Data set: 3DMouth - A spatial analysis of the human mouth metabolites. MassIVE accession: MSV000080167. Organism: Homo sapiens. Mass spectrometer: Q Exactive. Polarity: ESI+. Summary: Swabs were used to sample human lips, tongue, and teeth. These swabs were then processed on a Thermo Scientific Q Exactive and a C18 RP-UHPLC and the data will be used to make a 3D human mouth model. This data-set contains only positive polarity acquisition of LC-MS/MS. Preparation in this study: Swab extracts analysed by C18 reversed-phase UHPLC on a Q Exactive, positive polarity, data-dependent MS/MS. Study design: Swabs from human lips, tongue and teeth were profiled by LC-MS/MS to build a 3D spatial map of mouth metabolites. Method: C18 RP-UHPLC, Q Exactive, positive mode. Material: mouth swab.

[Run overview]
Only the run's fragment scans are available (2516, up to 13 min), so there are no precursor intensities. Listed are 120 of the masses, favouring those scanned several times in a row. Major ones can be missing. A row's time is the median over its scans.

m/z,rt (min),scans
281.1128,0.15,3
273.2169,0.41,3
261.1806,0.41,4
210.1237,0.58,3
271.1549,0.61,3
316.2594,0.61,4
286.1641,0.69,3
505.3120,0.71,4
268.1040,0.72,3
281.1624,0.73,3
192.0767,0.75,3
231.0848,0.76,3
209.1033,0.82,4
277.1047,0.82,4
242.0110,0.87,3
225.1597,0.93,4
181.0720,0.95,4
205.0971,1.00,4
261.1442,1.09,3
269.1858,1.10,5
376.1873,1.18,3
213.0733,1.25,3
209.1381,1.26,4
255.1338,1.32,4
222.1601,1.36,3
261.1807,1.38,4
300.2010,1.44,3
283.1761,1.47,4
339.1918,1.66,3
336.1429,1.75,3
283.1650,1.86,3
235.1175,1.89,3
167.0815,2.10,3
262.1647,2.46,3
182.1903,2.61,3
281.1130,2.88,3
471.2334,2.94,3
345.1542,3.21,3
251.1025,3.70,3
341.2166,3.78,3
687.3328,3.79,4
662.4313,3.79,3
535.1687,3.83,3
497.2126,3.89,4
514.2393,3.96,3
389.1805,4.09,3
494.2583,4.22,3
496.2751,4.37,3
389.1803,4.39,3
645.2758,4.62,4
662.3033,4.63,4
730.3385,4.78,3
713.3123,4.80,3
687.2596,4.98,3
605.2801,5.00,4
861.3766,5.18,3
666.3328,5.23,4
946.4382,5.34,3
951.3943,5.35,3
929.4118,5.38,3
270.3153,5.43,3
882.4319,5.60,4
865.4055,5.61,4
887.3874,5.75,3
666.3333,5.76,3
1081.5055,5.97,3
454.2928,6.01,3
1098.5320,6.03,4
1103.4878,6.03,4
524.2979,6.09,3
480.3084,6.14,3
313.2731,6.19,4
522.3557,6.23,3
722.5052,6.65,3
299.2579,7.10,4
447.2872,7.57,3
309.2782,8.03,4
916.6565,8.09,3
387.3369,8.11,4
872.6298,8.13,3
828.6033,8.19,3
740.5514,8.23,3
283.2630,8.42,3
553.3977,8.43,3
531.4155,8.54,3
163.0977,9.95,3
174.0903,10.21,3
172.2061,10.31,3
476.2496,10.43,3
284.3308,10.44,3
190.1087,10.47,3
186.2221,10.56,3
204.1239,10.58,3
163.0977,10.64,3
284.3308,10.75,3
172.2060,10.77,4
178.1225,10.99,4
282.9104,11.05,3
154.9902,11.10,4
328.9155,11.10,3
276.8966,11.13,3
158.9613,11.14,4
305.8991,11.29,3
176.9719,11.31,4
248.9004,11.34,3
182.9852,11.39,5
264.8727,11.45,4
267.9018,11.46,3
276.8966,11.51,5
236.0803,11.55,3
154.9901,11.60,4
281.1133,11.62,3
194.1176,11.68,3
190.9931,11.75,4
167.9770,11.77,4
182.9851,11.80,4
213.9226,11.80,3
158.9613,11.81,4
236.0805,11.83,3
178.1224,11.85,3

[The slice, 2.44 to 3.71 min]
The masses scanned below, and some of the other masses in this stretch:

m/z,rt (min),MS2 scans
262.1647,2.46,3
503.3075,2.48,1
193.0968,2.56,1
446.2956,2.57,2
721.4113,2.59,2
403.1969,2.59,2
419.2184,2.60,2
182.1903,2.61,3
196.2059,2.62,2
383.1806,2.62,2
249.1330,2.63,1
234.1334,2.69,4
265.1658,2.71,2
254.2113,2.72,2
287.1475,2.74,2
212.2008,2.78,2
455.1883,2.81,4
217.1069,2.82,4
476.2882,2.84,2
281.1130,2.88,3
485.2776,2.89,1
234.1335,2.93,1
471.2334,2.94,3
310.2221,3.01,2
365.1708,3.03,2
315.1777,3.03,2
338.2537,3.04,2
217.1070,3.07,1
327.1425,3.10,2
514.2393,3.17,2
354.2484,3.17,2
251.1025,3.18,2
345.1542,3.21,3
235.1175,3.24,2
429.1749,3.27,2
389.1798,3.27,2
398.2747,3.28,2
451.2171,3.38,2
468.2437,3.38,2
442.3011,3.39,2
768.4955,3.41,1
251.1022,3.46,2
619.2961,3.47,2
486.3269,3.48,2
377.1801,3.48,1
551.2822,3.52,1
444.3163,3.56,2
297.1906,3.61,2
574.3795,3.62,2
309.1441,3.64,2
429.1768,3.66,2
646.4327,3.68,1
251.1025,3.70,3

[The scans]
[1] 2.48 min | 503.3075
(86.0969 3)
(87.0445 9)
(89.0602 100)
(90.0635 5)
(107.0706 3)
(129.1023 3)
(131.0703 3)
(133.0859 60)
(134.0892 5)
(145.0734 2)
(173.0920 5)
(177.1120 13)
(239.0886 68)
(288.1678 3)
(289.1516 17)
[M+H]+ of C22H46O12; best candidate, uncertain: undecaethylene glycol, OCCOCCOCCOCCOCCOCCOCCOCCOCCOCCOCCO. Likely class: Organooxygen compounds.
Ranked candidates for C22H46O12 [M+H]+:
undecaethylene glycol, OCCOCCOCCOCCOCCOCCOCCOCCOCCOCCOCCO 0.61
other 0.39

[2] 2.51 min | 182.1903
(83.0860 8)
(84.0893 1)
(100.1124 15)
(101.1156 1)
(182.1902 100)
Composition C12H24N+; not identified further. Likely class: Organonitrogen compounds.

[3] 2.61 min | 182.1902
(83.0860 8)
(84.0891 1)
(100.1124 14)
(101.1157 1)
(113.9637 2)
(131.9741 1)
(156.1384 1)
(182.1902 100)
Fragments: 100.1124 C6H14N+, 83.0860 C6H11+. Composition C12H24N+; not identified further. Likely class: Organonitrogen compounds.

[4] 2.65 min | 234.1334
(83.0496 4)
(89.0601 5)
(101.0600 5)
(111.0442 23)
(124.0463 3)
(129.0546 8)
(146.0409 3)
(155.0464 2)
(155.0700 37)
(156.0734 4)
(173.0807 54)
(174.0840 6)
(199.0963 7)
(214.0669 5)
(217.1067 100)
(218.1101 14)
Assigned product ions: 217.1067 C10H17O5+, 173.0807 C8H13O4+. Composition C10H20NO5+; not identified further.

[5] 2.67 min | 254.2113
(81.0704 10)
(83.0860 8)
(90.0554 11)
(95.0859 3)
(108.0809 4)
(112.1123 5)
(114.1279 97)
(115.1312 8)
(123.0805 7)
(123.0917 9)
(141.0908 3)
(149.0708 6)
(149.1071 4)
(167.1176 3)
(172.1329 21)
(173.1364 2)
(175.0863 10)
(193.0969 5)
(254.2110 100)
Fragments: 172.1329 C9H18NO2+, 114.1279 C7H16N+. Composition C15H28NO2+; not identified further.

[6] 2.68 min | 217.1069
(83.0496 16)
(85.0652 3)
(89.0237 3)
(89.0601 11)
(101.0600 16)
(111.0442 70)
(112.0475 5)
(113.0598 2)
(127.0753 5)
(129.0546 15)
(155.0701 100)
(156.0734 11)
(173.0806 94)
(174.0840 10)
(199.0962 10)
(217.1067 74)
Peaks explained: 173.0806 C8H13O4+, 111.0442 C6H7O2+. Composition C10H17O5+; not identified further. May be an in-source fragment.

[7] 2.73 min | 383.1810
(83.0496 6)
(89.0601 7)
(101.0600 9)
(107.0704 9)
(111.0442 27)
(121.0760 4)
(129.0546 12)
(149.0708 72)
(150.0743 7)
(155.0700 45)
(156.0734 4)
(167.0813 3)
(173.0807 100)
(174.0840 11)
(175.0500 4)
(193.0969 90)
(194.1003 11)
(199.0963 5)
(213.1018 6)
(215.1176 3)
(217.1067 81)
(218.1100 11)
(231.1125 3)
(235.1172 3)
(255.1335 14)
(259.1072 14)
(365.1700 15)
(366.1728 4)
Ion C18H27N2O7+, likely [M+H]+ of C18H26N2O7; structure open. Likely class: Benzene and substituted derivatives.

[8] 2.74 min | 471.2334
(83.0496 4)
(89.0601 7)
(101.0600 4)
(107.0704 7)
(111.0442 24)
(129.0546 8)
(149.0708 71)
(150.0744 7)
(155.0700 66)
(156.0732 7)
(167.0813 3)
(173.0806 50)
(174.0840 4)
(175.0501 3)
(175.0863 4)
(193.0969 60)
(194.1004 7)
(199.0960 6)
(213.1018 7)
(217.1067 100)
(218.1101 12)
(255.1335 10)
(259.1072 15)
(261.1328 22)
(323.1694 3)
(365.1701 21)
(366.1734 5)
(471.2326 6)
Ion C22H35N2O9+, likely [M+H]+ of C22H34N2O9; structure open.

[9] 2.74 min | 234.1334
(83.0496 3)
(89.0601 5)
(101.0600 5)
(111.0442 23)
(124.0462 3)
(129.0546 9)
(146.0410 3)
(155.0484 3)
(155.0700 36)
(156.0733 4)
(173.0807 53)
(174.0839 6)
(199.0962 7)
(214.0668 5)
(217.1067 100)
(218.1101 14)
Composition C10H20NO5+; not identified further.

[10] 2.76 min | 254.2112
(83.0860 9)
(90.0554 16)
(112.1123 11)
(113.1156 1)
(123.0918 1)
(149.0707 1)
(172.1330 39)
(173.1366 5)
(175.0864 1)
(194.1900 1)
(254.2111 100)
Composition C15H28NO2+; not identified further.

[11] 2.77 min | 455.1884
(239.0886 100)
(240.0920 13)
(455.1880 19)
Composition C20H32NaO10+; not identified further. Likely class: Carboxylic acids and derivatives. Another ion of the same compound would help confirm this.

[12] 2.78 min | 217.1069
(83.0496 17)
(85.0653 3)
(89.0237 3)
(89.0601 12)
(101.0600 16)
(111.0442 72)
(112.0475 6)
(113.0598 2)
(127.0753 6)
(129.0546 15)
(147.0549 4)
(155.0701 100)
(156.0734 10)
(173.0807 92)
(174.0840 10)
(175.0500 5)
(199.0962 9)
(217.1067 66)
Composition C10H17O5+; not identified further.

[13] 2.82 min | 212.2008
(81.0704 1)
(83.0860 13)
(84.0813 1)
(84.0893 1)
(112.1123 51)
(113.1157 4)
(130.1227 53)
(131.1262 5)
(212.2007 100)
Ion C13H26NO+, likely [M+H]+ of C13H25NO; structure open.
Ranked candidates for C13H25NO [M+H]+:
N-cyclohexyl-N-methylcyclohexanamine oxide, C[N+]([O-])(C1CCCCC1)C1CCCCC1 (in silico) 0.09
2-[cyclohexyl(methyl)amino]cyclohexan-1-ol, CN(C1CCCCC1)C1CCCCC1O 0.07
other 0.84

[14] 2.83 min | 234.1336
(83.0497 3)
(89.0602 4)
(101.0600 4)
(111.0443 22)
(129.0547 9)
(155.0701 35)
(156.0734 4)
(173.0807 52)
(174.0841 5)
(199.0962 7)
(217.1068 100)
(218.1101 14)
Composition C10H20NO5+; not identified further.

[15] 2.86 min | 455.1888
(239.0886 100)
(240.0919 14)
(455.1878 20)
Composition C20H32NaO10+; not identified further. Likely class: Carboxylic acids and derivatives. Another ion of the same compound would help confirm this.

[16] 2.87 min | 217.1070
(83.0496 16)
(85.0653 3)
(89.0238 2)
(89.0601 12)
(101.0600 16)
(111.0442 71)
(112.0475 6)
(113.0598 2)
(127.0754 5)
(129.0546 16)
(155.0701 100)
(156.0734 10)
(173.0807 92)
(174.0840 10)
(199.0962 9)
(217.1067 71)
Composition C10H17O5+; not identified further.

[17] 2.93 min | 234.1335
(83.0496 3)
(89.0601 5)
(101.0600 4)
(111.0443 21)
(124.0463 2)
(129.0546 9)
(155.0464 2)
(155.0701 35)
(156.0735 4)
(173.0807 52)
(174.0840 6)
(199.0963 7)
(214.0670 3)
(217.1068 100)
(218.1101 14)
Fragment formulas: 217.1068 C10H17O5+, 173.0807 C8H13O4+, 111.0443 C6H7O2+. Composition C10H20NO5+; not identified further.

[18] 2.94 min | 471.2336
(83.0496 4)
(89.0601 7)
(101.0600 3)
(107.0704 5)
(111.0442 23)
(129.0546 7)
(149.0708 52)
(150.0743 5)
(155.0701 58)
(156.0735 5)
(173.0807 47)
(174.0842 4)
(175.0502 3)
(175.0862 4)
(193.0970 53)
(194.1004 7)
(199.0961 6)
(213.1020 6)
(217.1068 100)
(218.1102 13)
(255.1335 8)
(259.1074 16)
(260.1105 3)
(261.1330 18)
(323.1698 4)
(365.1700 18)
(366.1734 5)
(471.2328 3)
Ion C22H35N2O9+, likely [M+H]+ of C22H34N2O9; structure open.

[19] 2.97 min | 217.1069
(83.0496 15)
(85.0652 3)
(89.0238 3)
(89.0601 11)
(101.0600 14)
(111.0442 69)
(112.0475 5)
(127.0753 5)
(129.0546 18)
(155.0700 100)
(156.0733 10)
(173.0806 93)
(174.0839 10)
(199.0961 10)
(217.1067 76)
Composition C10H17O5+; not identified further.

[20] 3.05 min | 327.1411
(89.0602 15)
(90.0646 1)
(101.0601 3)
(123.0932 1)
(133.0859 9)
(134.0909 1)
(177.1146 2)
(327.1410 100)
Ion C14H24NaO7+, likely [M+Na]+ of C14H24O7; structure open. Another ion of the same compound would help confirm this.

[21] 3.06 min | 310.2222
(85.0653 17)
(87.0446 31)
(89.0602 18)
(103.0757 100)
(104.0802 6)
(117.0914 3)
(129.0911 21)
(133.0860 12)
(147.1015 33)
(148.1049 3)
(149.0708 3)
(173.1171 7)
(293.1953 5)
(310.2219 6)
Ion C14H32NO6+, likely [M+NH4]+ of C14H28O6; structure open. Likely class: Organooxygen compounds.
Ranked candidates for C14H28O6 [M+NH4]+:
C=CCOCCOCCOCCOCCOCCOC 0.44
other 0.56

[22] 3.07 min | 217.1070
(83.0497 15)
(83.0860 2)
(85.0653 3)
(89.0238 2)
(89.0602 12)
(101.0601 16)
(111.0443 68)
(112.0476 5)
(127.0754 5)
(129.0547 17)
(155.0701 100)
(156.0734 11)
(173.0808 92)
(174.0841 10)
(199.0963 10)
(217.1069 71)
Assigned ions: 173.0808 C8H13O4+, 129.0547 C6H9O3+, 111.0443 C6H7O2+. Composition C10H17O5+; not identified further. May be an in-source fragment.

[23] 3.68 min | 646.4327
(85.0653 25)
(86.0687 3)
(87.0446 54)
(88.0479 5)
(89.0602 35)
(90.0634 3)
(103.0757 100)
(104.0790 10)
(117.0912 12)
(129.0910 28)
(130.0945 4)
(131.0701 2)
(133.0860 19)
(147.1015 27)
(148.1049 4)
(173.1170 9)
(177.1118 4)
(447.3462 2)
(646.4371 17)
By mass alone: 129.0910 C7H13O2+, 103.0757 C5H11O2+, 89.0602 C4H9O2+, 87.0446 C4H7O2+, 85.0653 C5H9O+. Commonly read as 89.0602 (polyethylene glycol unit), though other structures fit. Candidate ion formulas, none certain: C37H60NO8+, score 0.21. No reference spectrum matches.

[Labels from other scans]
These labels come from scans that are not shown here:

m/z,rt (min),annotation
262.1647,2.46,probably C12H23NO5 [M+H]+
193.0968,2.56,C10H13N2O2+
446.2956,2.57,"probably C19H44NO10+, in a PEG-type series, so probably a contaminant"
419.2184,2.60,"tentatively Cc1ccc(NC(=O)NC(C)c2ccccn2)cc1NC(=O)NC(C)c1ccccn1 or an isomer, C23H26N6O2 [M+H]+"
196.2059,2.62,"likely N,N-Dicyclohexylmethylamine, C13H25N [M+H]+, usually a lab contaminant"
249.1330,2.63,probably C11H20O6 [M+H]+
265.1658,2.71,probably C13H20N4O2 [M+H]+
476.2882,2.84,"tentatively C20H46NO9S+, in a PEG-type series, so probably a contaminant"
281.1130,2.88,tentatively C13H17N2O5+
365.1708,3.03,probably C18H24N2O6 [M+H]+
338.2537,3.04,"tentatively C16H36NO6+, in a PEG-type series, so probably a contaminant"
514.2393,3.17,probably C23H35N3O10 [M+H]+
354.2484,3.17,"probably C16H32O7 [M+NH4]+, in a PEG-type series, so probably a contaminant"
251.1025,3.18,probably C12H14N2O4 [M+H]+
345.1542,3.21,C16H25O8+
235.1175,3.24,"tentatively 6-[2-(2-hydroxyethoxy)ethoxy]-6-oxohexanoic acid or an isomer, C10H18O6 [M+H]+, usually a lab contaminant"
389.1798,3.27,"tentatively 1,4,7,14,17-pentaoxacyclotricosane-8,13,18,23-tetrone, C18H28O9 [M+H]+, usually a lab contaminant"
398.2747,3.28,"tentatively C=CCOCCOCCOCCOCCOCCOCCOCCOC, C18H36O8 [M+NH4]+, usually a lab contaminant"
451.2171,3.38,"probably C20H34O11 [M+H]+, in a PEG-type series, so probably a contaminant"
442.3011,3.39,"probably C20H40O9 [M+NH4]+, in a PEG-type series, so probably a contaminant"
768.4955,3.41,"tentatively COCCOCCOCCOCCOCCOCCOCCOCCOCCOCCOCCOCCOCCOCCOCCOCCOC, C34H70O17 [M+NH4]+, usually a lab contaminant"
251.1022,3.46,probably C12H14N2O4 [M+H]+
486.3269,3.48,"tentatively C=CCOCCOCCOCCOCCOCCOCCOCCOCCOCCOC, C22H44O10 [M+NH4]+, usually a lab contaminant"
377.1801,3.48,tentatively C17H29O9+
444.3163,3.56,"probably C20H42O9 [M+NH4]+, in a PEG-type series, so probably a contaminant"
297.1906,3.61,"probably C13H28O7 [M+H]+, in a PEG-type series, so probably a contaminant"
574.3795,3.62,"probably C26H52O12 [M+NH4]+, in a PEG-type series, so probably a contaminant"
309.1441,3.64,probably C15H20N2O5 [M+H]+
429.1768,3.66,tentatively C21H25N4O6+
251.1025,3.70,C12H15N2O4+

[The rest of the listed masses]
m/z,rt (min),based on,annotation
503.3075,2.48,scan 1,"tentatively undecaethylene glycol, C22H46O12 [M+H]+, usually a lab contaminant"
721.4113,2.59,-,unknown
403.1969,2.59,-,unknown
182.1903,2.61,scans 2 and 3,C12H24N+
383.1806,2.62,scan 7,probably C18H26N2O7 [M+H]+
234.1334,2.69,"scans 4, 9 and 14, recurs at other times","C10H20NO5+ (perhaps background, or a peak's tail)"
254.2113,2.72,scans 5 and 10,C15H28NO2+
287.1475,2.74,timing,probably [M+Na]+ of the molecule that gives 265.1658 (C13H20N4O2)
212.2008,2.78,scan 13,probably C13H25NO [M+H]+
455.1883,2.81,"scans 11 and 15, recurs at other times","probably C20H32NaO10+ (perhaps background, or a peak's tail)"
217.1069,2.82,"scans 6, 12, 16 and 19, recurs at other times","C10H17O5+ (perhaps background, or a peak's tail)"
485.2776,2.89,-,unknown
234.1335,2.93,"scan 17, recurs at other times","C10H20NO5+ (perhaps background, or a peak's tail)"
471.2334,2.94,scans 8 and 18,probably C22H34N2O9 [M+H]+
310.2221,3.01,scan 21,"probably C14H28O6 [M+NH4]+, in a PEG-type series, so probably a contaminant"
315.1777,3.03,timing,"probably [M+Na]+ of the molecule that gives 310.2221 (C14H28O6), in a PEG-type series, so probably a contaminant"
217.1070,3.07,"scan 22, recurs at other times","C10H17O5+ (perhaps background, or a peak's tail)"
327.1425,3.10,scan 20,probably C14H24O7 [M+Na]+
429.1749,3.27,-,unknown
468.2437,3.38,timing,"probably [M+NH4]+ of the molecule that gives 451.2171 (C20H34O11), in a PEG-type series, so probably a contaminant"
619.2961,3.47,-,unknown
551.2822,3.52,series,"probably a PEG-type polymer or detergent, one of a series 44.026 Da apart in neutral mass"
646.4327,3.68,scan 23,unknown

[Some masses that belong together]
- At 2.71 min, 2 masses probably come from one molecule, C13H20N4O2: 265.1658 [M+H]+ and 287.1475 [M+Na]+.
- At 3.01 min, 2 masses probably come from one molecule, C14H28O6, in a PEG-type series, so probably a contaminant: 310.2221 [M+NH4]+ and 315.1777 [M+Na]+.
- At 3.38 min, 2 masses probably come from one molecule, C20H34O11, in a PEG-type series, so probably a contaminant: 451.2171 [M+H]+ and 468.2437 [M+NH4]+.